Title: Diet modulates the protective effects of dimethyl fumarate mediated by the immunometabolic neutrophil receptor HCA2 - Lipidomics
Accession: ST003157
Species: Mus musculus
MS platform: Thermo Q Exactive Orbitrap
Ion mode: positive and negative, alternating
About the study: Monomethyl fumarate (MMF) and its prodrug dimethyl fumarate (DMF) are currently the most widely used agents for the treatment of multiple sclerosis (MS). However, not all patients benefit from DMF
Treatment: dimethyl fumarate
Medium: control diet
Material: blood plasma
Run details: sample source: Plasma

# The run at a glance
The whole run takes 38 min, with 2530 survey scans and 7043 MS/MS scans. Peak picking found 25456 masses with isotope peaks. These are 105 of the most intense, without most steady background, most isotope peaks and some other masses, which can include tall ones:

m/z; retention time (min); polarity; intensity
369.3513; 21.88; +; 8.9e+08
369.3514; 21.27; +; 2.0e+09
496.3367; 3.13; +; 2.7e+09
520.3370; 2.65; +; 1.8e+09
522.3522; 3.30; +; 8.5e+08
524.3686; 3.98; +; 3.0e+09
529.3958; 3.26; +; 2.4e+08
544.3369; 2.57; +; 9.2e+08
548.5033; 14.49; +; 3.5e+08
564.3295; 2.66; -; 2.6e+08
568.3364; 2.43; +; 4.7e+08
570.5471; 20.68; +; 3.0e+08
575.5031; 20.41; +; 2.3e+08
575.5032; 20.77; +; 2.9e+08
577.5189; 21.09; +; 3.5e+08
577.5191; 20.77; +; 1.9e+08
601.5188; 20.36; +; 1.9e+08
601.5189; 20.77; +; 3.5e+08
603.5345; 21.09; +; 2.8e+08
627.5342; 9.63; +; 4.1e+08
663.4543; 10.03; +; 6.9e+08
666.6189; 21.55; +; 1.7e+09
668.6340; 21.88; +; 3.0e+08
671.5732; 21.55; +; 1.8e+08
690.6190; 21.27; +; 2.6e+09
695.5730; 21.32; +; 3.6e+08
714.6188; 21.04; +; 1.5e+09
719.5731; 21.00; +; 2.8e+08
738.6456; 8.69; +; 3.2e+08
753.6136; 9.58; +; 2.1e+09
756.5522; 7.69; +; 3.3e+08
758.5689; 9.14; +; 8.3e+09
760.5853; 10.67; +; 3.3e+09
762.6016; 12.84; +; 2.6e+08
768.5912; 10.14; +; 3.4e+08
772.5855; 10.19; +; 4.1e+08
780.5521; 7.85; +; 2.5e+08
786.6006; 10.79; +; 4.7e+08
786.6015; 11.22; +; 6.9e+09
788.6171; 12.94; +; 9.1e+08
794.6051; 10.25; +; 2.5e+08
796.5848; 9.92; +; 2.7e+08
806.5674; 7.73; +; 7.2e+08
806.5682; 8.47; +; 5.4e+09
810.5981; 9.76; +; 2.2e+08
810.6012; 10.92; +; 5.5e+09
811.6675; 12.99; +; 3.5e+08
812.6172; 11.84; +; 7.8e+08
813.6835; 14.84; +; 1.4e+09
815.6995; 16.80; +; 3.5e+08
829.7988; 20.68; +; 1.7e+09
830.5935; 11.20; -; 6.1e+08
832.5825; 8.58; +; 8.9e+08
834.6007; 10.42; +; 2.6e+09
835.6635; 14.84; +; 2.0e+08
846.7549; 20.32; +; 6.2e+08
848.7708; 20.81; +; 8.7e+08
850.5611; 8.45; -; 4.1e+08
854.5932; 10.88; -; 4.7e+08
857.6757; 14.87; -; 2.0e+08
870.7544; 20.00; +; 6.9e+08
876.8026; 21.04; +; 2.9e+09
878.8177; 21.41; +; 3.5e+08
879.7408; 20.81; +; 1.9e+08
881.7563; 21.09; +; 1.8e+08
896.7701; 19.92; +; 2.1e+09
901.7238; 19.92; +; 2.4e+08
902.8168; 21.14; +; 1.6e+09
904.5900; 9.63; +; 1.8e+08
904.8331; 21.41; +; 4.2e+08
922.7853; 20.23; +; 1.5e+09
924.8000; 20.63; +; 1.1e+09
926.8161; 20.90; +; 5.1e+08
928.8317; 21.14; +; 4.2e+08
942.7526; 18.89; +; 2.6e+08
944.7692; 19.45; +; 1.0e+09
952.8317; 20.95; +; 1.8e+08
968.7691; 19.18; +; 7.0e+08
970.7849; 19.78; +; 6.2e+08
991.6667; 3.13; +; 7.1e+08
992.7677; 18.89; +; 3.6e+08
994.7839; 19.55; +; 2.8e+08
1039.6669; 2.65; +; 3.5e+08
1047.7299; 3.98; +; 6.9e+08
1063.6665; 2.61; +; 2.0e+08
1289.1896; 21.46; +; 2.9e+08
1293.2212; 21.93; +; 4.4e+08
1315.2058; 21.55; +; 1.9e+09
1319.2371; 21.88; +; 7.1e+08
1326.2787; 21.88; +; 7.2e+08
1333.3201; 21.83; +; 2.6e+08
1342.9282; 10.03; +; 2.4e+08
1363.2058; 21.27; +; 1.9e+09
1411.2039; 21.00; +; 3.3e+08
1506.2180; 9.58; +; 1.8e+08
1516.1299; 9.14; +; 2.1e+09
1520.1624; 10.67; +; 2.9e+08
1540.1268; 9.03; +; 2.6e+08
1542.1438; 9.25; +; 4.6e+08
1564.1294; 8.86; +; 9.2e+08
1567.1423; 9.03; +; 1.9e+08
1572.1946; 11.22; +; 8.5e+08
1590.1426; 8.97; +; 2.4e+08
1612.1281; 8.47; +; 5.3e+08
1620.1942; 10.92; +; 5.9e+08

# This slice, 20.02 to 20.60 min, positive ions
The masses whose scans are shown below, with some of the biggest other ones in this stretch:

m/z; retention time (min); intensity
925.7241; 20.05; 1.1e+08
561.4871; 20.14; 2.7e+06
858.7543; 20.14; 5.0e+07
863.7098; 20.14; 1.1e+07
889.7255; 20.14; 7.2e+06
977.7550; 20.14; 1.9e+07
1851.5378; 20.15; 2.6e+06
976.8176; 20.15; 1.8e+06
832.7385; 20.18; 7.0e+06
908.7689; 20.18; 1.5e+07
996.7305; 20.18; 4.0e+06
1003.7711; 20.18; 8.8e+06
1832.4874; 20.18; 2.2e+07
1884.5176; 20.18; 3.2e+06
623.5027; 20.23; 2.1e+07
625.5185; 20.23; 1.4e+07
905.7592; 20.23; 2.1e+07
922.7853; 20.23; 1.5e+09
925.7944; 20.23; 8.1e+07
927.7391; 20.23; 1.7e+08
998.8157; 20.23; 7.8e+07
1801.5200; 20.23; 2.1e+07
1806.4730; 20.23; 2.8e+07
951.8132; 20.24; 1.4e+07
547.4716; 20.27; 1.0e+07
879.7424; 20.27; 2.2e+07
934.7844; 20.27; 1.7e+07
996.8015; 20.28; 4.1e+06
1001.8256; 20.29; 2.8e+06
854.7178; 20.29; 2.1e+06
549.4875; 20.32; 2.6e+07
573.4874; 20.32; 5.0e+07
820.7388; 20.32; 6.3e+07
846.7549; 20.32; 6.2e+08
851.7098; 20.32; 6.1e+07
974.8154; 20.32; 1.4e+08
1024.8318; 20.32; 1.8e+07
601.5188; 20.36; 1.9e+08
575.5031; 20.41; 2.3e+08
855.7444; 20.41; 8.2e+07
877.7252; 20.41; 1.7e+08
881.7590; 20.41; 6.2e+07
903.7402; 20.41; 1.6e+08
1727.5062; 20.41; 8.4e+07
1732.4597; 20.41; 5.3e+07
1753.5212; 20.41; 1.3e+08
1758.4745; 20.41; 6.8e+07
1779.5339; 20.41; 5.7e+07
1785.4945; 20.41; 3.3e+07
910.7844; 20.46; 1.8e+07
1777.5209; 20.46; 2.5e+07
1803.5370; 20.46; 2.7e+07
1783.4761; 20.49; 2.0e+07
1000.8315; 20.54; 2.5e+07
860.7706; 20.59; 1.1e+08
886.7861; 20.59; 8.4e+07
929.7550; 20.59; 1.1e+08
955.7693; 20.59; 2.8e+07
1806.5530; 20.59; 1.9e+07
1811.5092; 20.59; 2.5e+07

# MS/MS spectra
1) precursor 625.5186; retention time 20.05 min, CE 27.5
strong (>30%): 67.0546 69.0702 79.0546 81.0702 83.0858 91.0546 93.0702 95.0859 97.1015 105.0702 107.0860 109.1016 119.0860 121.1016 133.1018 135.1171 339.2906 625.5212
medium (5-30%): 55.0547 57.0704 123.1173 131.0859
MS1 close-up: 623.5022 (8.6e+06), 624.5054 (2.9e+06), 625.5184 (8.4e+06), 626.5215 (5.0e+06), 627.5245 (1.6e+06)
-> The ion is C41H69O4+. Likely class: Glycerolipids.

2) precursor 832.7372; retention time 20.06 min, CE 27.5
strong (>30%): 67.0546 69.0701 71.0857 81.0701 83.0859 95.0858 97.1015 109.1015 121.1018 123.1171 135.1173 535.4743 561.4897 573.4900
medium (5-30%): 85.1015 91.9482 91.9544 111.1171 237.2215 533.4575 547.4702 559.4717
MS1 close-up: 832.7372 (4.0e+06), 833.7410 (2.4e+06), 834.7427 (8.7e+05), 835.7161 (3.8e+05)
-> [M+NH4]+ of TG 49:3, C52H94O6 (rule-based lipid annotation).

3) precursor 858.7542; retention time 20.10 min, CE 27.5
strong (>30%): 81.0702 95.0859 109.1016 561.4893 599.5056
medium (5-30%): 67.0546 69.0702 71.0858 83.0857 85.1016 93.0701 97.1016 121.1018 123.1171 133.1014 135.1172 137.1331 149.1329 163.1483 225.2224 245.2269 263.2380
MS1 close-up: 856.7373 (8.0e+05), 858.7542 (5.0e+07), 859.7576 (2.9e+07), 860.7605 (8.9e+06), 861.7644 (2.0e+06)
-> Level 3: TG 51:4 | C54H96O6 | [M+NH4]+.

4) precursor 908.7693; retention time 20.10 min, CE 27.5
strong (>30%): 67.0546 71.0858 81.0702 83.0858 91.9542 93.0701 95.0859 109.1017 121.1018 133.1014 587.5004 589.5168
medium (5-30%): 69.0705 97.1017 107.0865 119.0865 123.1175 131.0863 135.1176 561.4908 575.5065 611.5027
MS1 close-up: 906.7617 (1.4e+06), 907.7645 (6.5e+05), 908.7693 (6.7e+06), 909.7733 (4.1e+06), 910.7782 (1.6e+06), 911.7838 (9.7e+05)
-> triacylglycerol; TG 55:7; C58H98O6; [M+NH4]+. Sum composition; the individual chains are not resolved.

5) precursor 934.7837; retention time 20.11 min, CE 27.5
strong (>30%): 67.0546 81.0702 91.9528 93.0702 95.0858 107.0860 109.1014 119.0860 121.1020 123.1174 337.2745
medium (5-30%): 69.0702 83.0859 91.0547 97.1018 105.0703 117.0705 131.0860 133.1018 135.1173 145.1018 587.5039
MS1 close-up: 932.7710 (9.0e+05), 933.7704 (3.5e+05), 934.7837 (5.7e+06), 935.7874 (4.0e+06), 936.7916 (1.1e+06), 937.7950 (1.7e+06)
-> triacylglycerol; TG 57:8; C60H100O6; [M+NH4]+.

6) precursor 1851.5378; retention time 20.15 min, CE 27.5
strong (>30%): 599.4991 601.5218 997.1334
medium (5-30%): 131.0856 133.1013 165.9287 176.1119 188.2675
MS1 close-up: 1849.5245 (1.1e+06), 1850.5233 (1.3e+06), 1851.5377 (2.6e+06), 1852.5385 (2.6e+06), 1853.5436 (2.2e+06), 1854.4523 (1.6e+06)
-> Ion formula probably C120H204NO12+. Another ion of the same compound would help confirm this. Much of the strong signal is not assigned to this ion.

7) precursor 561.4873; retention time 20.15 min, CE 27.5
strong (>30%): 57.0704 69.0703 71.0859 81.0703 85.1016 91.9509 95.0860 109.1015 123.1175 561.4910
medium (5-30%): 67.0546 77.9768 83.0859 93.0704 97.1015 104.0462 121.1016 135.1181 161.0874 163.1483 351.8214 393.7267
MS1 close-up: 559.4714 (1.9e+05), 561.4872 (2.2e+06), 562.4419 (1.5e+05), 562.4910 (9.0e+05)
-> Appears at about the same time as scan 3, which has this ion among its fragments, so it may be a piece formed before the scan. From this scan alone: The ion is C36H65O4+. A better scan would help confirm this.

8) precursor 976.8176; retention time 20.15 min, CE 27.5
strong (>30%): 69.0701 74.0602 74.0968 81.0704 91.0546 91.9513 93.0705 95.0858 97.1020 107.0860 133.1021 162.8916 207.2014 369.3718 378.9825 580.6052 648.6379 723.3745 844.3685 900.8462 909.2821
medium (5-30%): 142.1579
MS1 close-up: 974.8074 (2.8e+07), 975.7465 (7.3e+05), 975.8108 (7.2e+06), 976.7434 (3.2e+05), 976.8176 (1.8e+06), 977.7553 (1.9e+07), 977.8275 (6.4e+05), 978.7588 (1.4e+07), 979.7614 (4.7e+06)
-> Small ions: 133.1021 C10H13+, 107.0860 C8H11+, 95.0858 C7H11+, 91.0546 C7H7+, 81.0704 C6H9+. Commonly read as 91.0546 (benzyl or tropylium), though other structures fit.

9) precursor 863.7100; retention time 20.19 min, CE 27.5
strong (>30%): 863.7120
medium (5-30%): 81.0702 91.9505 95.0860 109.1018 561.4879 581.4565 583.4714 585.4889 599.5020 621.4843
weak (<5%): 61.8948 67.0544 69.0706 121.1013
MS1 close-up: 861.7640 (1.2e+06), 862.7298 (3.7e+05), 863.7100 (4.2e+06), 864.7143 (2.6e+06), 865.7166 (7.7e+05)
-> Appears at about the same time as scan 3, and together they fit one molecule, C54H96O6, as [M+NH4]+ there and [M+Na]+ here. So this ion is probably C54H96NaO6+.

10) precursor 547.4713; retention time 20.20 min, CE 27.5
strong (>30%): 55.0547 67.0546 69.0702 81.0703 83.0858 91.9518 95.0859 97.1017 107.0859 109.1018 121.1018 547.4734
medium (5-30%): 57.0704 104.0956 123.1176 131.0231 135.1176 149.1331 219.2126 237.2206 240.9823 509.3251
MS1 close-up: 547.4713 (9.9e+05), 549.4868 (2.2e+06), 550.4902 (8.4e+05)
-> Comes out with scan 2, whose fragments include this mass, so it may be a piece broken off in the ion source. Going by this scan only: Ion formula probably C35H63O4+.

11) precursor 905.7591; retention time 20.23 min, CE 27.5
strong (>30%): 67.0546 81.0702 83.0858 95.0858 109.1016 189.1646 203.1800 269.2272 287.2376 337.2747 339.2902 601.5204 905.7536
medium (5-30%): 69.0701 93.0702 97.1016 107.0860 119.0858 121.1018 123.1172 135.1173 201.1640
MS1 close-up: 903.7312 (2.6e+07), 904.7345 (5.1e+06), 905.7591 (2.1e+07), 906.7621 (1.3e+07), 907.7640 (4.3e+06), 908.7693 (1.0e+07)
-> Likely formula C59H100O6 ([M+H]+, ion C59H101O6+).

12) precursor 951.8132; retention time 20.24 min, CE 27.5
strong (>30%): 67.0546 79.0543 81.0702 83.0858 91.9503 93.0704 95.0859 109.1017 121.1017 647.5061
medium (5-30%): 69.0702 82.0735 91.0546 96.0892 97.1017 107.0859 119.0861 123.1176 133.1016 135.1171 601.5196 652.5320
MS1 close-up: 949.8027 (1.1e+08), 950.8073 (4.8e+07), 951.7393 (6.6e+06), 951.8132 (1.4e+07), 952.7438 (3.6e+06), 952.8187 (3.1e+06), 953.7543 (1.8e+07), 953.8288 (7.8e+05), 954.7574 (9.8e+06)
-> Small ions: 121.1017 C9H13+, 109.1017 C8H13+, 95.0859 C7H11+, 81.0702 C6H9+, 67.0546 C5H7+.

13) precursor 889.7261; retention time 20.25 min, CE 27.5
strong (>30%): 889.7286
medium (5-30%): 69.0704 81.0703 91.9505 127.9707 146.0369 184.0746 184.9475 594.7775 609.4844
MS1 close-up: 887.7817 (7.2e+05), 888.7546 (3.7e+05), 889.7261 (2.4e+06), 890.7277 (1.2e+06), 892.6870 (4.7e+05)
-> The ion is C56H98NaO6+. Another ion of the same compound would help confirm this.

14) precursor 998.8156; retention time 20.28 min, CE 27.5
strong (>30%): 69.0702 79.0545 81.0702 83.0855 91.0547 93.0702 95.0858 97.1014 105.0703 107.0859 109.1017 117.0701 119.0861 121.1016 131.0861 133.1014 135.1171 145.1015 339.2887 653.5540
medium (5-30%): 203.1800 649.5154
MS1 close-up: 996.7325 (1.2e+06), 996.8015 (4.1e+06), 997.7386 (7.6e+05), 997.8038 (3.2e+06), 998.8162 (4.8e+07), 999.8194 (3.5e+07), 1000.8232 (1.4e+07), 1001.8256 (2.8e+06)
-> [M+NH4]+ of TG 62:11, C65H104O6 (rule-based lipid annotation).

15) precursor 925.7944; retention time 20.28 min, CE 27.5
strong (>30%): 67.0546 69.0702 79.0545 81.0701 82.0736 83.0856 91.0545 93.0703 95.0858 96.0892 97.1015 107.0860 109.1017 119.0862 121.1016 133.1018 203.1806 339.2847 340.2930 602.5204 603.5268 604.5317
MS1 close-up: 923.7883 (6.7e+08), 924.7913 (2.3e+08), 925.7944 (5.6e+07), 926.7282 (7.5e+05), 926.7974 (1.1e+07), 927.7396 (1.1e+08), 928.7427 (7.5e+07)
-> The ion is C58H105N2O6+. Another ion of the same compound would help confirm this.

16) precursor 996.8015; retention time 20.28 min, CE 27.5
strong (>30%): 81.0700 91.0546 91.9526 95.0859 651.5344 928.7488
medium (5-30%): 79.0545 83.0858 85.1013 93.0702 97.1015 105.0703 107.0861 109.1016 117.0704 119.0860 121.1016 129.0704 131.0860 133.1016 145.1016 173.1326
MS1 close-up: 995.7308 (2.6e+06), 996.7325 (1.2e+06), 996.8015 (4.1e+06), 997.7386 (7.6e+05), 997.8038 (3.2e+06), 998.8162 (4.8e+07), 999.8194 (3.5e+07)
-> Ion formula probably C65H106NO6+.

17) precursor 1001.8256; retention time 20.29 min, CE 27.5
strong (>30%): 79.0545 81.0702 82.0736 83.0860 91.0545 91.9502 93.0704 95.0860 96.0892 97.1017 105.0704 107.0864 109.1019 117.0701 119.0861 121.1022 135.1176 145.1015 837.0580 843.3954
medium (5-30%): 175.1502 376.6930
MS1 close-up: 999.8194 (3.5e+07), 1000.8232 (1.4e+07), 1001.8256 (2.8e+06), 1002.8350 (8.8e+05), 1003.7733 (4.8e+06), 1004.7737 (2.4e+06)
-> Ion formula probably C64H109N2O6+. Another ion of the same compound would help confirm this.

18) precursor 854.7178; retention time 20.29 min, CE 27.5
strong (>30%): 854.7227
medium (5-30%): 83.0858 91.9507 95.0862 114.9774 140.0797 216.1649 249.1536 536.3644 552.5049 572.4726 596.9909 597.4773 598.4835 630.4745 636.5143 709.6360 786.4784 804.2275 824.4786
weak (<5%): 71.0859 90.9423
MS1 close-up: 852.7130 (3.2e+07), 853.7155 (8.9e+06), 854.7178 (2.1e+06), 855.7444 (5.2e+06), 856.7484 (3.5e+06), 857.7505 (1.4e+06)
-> The ion is C52H97NNaO6+. Another ion of the same compound would help confirm this.

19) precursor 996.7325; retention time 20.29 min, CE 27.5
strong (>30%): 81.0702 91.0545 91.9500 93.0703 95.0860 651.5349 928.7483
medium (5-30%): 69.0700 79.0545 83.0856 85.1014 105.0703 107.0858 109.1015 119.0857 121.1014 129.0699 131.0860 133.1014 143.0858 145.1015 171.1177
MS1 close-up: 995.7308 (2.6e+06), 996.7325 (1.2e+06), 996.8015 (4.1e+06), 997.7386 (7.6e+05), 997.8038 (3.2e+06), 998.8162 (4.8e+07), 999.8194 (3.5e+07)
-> Small ions: 95.0860 C7H11+, 93.0703 C7H9+, 91.0545 C7H7+, 81.0702 C6H9+, 79.0545 C6H7+. Commonly read as 91.0545 (benzyl or tropylium), though other structures fit. The spectrum may be mixed.

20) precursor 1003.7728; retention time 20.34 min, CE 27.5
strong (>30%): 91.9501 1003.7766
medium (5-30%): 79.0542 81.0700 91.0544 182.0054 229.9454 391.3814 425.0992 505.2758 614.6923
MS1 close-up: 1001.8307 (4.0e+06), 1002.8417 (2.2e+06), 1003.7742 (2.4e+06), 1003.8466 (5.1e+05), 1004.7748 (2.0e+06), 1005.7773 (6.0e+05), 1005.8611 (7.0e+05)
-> Elutes with scan 14, and together they fit one molecule, C65H104O6, as [M+NH4]+ there and [M+Na]+ here. So this ion is probably C65H104NaO6+.

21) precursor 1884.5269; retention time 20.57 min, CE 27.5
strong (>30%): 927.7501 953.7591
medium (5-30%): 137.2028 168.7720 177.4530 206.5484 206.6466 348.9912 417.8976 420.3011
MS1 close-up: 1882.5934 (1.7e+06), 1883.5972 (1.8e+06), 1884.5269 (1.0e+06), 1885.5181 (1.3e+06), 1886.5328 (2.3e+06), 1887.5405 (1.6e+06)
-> Ion formula probably C122H204NaO12+. Another ion of the same compound would help confirm this. Much of the strong signal is not assigned to this ion.

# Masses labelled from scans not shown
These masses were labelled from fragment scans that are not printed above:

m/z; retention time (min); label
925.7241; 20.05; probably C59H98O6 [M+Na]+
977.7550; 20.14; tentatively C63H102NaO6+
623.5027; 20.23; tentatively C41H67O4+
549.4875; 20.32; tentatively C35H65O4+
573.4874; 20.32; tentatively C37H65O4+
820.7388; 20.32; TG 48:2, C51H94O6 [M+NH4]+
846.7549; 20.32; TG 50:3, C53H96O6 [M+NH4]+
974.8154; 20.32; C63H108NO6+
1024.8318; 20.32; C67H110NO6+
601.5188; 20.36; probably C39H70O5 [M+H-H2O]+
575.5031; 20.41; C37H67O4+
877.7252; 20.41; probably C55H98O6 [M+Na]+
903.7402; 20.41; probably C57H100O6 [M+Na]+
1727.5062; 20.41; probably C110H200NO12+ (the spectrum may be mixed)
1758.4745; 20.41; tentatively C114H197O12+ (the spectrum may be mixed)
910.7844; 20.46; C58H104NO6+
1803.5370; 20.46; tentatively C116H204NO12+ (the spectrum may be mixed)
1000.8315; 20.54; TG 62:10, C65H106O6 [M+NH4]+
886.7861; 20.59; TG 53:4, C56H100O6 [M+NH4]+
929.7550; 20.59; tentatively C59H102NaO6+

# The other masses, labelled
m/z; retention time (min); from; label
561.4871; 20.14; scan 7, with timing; C36H65O4+, probably an in-source fragment of the molecule that gives 858.7543 (TG 51:4)
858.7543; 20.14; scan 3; TG 51:4, C54H96O6 [M+NH4]+
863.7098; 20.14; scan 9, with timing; probably [M+Na]+ of the molecule that gives 858.7543 (TG 51:4)
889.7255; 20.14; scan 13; probably C56H98NaO6+
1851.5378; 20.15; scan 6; tentatively C120H204NO12+ (the spectrum may be mixed)
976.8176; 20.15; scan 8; unknown
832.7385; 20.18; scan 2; TG 49:3, C52H94O6 [M+NH4]+
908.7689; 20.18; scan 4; TG 55:7, C58H98O6 [M+NH4]+
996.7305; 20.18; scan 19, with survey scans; probably an isotope peak of 995.7298
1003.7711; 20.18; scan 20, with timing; probably [M+Na]+ of the molecule that gives 998.8157 (TG 62:11)
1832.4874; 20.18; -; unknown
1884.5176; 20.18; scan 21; tentatively C122H204NaO12+ (the spectrum may be mixed)
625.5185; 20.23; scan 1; C41H69O4+
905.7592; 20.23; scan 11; probably C59H100O6 [M+H]+
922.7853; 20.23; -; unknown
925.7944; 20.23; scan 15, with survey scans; probably an isotope peak of 922.7853, and not the ion that its scan alone suggests
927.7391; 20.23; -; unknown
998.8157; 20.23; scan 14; TG 62:11, C65H104O6 [M+NH4]+
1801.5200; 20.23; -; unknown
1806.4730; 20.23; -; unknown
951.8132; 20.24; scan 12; unknown
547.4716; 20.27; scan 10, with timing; C35H63O4+, probably an in-source fragment of the molecule that gives 832.7385 (TG 49:3)
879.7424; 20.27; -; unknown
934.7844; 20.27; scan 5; TG 57:8, C60H100O6 [M+NH4]+
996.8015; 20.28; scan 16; tentatively C65H106NO6+
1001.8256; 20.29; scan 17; tentatively C64H109N2O6+
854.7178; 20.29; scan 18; probably C52H97NNaO6+
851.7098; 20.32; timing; probably [M+Na]+ of the molecule that gives 846.7549 (TG 50:3)
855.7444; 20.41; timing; probably [M+H]+ of the molecule that gives 877.7252 (C55H98O6)
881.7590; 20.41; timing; probably [M+H]+ of the molecule that gives 903.7402 (C57H100O6)
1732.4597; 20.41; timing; probably [2M+Na]+ of the molecule that gives 877.7252 (C55H98O6)
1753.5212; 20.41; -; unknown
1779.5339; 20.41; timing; probably [2M+NH4]+ of the molecule that gives 903.7402 (C57H100O6)
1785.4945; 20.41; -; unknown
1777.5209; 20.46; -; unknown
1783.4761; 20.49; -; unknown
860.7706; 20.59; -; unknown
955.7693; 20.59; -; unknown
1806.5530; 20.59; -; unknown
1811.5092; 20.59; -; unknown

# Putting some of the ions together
- At 20.14 min, 3 masses probably come from one molecule, TG 51:4 (C54H96O6): 858.7543 [M+NH4]+, 863.7098 [M+Na]+ and 561.4871 fragment.
- At 20.18 min, 2 masses probably come from one molecule, TG 49:3 (C52H94O6): 832.7385 [M+NH4]+ and 547.4716 fragment.
- At 20.23 min, 2 masses probably come from one molecule, TG 62:11 (C65H104O6): 998.8157 [M+NH4]+ and 1003.7711 [M+Na]+.
- At 20.32 min, 2 masses probably come from one molecule, TG 50:3 (C53H96O6): 846.7549 [M+NH4]+ and 851.7098 [M+Na]+.
- At 20.41 min, 3 masses probably come from one molecule, C55H98O6: 877.7252 [M+Na]+, 855.7444 [M+H]+ and 1732.4597 [2M+Na]+.
- At 20.41 min, 3 masses probably come from one molecule, C57H100O6: 903.7402 [M+Na]+, 881.7590 [M+H]+ and 1779.5339 [2M+NH4]+.